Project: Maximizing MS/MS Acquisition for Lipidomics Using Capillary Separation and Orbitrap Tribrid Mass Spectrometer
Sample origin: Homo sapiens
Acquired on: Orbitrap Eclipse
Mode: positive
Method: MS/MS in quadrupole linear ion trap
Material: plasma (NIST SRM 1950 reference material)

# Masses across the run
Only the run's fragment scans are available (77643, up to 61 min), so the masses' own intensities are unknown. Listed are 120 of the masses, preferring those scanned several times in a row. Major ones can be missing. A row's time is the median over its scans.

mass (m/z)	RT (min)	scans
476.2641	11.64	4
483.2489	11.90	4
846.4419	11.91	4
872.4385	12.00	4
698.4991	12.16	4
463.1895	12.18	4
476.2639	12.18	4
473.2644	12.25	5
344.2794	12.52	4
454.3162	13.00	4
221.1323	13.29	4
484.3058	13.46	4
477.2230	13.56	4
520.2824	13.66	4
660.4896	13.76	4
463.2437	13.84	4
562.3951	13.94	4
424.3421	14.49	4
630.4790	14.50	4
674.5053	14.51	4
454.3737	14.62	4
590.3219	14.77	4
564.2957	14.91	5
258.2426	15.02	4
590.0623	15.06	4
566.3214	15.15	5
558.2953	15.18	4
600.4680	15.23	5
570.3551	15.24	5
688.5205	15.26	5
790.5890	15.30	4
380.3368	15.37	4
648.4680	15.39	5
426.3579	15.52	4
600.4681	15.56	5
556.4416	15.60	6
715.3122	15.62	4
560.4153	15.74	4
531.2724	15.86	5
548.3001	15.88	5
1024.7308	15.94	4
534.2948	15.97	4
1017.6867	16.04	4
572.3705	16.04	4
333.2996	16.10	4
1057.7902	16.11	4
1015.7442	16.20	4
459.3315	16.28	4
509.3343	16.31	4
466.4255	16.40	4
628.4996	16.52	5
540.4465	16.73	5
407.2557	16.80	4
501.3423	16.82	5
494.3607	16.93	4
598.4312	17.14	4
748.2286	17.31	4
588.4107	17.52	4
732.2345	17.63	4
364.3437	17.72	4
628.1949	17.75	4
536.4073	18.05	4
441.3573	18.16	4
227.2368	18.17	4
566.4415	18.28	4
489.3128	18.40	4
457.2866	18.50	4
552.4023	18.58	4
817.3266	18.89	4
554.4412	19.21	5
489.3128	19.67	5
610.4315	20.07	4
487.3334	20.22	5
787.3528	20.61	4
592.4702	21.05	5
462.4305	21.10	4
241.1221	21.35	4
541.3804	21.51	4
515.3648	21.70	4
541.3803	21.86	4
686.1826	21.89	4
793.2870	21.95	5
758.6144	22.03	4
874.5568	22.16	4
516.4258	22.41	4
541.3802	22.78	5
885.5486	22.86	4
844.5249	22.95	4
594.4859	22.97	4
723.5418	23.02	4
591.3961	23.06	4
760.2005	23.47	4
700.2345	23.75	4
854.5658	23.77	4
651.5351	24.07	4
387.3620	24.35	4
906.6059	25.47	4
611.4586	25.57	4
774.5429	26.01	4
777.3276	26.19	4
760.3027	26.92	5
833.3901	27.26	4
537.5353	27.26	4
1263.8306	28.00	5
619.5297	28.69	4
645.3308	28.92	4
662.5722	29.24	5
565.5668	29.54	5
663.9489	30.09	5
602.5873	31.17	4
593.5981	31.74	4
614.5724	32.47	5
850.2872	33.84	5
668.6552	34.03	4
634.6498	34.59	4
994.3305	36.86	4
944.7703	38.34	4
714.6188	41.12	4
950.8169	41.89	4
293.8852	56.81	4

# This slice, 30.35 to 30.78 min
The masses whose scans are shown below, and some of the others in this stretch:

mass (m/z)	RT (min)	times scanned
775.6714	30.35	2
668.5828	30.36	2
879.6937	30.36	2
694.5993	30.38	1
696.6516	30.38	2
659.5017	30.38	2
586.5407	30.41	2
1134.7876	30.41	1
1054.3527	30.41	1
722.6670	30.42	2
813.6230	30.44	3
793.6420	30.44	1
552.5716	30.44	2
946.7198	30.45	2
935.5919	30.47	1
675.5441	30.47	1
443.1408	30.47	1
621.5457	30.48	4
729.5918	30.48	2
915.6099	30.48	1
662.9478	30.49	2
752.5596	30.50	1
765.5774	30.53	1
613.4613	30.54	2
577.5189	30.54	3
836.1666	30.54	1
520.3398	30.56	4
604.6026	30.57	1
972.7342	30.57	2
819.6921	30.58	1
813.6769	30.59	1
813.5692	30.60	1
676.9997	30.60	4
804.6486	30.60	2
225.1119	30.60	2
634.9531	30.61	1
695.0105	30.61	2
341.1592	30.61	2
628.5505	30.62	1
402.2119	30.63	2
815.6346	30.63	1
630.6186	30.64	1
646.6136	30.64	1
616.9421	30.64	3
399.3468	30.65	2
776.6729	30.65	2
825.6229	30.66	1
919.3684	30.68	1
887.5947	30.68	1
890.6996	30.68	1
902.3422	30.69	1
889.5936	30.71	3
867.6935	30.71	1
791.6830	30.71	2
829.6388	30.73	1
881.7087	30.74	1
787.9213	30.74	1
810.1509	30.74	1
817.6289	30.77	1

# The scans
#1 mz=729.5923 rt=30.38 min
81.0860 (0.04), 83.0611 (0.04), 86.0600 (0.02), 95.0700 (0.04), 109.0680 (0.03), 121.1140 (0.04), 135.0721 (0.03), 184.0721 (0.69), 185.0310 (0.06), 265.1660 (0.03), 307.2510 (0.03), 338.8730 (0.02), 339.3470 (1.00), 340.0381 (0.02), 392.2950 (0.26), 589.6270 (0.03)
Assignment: Lipid: SM 36:2;O2 (C41H81N2O6P, [M+H]+).
Peak assignments:
- 392.2950: C27H38NO+
- 185.0310: C3H10N2O5P+
- 184.0721: C5H15NO4P+

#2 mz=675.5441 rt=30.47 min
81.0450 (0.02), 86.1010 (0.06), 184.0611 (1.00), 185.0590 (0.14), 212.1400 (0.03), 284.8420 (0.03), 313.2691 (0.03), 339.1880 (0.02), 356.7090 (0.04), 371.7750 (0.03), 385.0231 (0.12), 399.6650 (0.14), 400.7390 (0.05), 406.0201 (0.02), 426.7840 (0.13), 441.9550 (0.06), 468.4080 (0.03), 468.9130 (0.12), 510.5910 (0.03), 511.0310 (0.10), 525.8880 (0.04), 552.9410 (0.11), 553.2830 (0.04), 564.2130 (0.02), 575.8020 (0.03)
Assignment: Ion formula probably C37H76N2O6P+.
Peak assignments:
- 185.0590: C12H9O2+

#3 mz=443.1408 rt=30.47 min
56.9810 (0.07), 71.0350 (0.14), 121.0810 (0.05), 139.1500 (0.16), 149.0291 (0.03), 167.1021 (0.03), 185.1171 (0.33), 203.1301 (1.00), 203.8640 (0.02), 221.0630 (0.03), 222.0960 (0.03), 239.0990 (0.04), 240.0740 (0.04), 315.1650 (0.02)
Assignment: Candidate ion formulas, none certain: C17H23N4O10+, score 0.21.

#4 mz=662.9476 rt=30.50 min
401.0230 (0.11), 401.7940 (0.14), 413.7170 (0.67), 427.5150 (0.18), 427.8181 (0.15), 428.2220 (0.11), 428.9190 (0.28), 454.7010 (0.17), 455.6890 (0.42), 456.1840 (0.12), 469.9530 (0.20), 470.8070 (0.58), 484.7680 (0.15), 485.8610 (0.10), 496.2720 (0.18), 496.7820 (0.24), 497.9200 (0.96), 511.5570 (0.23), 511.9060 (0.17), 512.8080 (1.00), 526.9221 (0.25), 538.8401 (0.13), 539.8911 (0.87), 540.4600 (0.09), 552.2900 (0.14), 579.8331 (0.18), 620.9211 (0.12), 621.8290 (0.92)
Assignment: Likely inorganic or metal-containing ion.

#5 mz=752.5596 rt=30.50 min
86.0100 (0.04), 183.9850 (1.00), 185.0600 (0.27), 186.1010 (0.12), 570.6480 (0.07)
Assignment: Ion formula probably C41H80NNaO7P+. Another ion of the same compound would help confirm this.

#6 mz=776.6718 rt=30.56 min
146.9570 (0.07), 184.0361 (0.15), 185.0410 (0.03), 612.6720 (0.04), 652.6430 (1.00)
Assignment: Ion formula probably C44H92N2O6P+. The selected precursor is its M+1 isotope peak.

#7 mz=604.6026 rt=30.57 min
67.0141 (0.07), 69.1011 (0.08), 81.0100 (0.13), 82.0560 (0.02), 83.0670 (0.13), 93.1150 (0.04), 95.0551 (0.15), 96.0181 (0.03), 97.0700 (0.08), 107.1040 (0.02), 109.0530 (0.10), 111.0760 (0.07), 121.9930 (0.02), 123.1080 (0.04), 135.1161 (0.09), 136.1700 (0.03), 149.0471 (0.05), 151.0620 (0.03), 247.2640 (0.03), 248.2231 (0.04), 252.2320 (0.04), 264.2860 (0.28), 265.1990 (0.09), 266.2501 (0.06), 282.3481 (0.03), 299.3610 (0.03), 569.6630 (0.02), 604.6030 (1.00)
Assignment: Unknown.

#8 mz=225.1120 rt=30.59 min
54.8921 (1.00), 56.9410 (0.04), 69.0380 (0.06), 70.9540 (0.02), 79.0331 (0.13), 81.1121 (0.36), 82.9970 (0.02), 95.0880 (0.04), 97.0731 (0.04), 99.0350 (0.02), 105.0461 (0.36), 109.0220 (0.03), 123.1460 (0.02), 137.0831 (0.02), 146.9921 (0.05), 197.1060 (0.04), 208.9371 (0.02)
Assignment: The ion is C12H17O4+. A better scan would help confirm this. Some main peaks are unassigned, so the spectrum may be mixed.

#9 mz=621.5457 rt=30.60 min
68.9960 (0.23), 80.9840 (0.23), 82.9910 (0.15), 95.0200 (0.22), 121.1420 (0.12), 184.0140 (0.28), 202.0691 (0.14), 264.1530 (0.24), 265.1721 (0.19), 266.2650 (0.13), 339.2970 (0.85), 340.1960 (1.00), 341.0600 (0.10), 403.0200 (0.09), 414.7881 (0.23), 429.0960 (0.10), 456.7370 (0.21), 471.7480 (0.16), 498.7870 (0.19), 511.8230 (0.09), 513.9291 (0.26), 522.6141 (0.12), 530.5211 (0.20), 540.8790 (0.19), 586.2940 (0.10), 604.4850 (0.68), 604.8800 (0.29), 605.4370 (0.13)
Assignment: The ion is C39H73O5+. A better scan would help confirm this. Some main peaks are unassigned, so the spectrum may be mixed.

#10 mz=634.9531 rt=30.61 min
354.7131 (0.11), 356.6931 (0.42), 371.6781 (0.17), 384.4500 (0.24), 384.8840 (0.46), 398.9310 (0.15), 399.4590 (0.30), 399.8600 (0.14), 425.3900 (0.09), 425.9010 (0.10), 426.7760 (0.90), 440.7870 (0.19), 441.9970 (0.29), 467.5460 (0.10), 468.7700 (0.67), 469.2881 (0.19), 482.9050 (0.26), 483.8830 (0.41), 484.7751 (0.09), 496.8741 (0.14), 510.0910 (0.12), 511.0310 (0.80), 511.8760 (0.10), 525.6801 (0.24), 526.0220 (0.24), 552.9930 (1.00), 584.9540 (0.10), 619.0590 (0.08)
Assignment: Likely inorganic or metal-containing ion.

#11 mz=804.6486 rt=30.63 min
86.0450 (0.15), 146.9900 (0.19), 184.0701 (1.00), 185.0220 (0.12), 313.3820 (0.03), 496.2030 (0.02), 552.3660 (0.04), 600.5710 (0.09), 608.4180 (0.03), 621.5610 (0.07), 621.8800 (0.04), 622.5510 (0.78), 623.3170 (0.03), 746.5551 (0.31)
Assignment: Ion formula probably C45H91NO8P+.

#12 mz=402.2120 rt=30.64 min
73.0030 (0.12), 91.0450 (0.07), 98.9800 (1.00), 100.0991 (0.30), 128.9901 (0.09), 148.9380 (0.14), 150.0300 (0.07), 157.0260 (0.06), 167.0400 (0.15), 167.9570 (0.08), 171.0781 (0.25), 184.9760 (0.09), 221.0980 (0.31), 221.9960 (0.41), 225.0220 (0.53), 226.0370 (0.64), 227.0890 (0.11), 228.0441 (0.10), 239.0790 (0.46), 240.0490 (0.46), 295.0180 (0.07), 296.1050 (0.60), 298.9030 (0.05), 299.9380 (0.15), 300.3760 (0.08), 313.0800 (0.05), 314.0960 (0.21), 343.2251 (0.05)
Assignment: Likely siloxane background ion. A better scan would help confirm this.

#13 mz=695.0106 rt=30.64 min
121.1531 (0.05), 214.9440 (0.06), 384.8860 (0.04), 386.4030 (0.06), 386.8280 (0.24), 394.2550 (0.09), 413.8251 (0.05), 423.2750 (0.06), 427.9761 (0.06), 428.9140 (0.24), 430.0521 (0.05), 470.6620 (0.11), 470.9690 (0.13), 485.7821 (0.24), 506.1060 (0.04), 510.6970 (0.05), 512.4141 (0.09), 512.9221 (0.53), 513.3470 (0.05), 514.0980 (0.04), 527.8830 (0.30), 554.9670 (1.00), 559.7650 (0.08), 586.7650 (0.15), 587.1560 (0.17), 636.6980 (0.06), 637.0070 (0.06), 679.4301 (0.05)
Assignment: Likely inorganic or metal-containing ion.

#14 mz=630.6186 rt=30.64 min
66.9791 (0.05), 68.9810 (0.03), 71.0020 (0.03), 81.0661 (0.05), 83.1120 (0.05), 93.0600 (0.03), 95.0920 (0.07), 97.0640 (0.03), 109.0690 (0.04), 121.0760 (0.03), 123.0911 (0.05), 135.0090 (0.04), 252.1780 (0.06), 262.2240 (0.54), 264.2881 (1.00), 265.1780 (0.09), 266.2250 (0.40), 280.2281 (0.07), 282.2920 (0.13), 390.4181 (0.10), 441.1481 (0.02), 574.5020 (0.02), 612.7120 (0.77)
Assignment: Ion formula probably C42H80NO2+. A better scan would help confirm this. Some main peaks are unassigned, so the spectrum may be mixed.

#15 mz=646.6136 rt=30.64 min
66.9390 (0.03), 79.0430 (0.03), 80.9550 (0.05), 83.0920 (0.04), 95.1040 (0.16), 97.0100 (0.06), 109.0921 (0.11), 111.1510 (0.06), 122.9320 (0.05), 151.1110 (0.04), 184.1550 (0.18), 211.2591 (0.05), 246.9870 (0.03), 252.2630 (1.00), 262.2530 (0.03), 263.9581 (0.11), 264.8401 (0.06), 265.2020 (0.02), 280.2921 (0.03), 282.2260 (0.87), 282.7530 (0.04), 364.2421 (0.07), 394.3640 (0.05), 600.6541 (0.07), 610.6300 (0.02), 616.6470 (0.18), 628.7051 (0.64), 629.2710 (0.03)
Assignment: Ion formula probably C42H80NO3+. Some main peaks are unassigned, so the spectrum may be mixed.

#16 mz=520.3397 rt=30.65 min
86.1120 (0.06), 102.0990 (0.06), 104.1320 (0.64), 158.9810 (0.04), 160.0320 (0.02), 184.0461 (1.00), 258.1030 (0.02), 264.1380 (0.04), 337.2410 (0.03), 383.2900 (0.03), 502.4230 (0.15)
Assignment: The ion is C26H51NO7P+. A better scan would help confirm this.

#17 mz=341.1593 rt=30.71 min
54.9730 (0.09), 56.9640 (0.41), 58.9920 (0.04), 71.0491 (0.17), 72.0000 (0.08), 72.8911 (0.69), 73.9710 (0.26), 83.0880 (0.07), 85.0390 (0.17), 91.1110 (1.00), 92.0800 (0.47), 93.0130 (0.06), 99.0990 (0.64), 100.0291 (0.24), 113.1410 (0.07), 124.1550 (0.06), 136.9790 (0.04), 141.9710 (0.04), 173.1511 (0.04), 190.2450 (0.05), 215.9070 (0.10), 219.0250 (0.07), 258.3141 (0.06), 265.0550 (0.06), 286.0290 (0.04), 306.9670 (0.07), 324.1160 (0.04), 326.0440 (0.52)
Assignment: Unassigned.

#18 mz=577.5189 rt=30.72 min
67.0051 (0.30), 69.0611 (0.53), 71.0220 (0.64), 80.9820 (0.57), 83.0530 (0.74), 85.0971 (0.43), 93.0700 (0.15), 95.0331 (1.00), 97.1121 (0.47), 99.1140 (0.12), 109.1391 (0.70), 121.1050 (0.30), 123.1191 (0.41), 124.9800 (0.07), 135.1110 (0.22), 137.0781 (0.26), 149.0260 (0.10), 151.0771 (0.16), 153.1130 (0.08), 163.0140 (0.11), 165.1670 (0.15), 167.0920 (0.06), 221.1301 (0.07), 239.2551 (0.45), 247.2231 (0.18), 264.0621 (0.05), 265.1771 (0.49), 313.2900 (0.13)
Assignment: Ion formula probably C37H69O4+.

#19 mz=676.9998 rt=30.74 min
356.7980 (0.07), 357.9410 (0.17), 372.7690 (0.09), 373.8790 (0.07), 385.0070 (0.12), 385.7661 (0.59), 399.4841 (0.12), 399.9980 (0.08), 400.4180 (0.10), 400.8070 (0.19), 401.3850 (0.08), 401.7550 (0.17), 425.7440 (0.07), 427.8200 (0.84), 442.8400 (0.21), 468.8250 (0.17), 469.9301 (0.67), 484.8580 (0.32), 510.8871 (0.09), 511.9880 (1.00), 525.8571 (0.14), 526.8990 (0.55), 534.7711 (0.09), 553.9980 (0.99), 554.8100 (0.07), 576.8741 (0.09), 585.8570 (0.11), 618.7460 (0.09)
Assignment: Likely inorganic or metal-containing ion.

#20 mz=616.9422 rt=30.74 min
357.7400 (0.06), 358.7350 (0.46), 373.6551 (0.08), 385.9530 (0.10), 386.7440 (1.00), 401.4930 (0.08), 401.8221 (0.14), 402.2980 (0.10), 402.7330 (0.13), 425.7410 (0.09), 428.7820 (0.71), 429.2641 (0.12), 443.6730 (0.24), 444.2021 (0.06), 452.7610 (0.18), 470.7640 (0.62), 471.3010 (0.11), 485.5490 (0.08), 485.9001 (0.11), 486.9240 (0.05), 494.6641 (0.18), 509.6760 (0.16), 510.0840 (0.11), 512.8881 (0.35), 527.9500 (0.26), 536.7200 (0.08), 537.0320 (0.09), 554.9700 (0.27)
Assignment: Likely inorganic or metal-containing ion.

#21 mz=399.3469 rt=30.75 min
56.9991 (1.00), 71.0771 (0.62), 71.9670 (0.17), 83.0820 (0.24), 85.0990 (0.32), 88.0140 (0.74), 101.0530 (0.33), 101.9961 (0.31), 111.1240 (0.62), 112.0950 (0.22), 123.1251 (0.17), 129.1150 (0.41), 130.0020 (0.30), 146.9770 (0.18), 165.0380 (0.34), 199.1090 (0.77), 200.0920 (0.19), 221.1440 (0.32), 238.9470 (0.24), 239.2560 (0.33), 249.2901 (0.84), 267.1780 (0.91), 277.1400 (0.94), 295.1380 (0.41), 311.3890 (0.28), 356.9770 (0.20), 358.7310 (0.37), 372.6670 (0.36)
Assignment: Ion formula probably C24H47O4+. A better scan would help confirm this. Some main peaks are unassigned, so the spectrum may be mixed.

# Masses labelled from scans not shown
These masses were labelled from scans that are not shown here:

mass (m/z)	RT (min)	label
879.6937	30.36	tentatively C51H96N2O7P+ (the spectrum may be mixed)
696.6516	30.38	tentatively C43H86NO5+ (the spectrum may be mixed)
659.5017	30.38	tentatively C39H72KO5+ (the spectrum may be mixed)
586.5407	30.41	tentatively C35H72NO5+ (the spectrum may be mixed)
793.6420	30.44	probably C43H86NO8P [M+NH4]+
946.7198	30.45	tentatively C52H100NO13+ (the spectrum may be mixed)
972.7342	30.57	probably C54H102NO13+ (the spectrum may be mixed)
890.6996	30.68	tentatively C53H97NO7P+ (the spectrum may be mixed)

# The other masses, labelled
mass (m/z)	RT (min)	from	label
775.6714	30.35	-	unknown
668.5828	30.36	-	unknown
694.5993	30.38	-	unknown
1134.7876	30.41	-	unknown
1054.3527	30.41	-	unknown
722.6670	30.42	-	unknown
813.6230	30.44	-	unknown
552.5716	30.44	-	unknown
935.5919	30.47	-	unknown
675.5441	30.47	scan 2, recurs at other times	tentatively C37H76N2O6P+ (perhaps background, or a peak's tail)
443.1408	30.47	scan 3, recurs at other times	unknown (perhaps background, or a peak's tail)
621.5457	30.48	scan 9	probably C39H73O5+ (the spectrum may be mixed)
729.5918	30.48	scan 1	SM 36:2;O2, C41H81N2O6P [M+H]+
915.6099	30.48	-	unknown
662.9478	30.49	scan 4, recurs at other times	probably an inorganic or metal-containing ion (perhaps background, or a peak's tail)
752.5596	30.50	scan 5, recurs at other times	tentatively C41H80NNaO7P+ (perhaps background, or a peak's tail)
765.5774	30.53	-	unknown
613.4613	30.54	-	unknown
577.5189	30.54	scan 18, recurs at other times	tentatively C37H69O4+ (perhaps background, or a peak's tail)
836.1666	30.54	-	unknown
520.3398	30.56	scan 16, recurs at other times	probably C26H51NO7P+ (perhaps background, or a peak's tail)
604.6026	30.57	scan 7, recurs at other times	unknown (perhaps background, or a peak's tail)
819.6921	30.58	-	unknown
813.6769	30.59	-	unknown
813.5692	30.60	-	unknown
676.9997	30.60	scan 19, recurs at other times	probably an inorganic or metal-containing ion (perhaps background, or a peak's tail)
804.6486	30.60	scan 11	tentatively C45H91NO8P+
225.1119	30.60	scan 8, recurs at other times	probably C12H17O4+ (the spectrum may be mixed) (perhaps background, or a peak's tail)
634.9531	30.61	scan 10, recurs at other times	probably an inorganic or metal-containing ion (perhaps background, or a peak's tail)
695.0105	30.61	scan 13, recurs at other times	probably an inorganic or metal-containing ion (perhaps background, or a peak's tail)
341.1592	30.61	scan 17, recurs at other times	unknown (perhaps background, or a peak's tail)
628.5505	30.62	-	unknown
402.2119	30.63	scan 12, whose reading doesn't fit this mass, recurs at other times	unknown (perhaps background, or a peak's tail)
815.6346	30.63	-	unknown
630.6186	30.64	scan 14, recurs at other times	tentatively C42H80NO2+ (the spectrum may be mixed) (perhaps background, or a peak's tail)
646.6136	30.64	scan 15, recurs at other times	tentatively C42H80NO3+ (the spectrum may be mixed) (perhaps background, or a peak's tail)
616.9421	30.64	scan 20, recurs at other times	probably an inorganic or metal-containing ion (perhaps background, or a peak's tail)
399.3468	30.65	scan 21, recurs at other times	tentatively C24H47O4+ (the spectrum may be mixed) (perhaps background, or a peak's tail)
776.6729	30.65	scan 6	perhaps an isotope peak of C44H92N2O6P+
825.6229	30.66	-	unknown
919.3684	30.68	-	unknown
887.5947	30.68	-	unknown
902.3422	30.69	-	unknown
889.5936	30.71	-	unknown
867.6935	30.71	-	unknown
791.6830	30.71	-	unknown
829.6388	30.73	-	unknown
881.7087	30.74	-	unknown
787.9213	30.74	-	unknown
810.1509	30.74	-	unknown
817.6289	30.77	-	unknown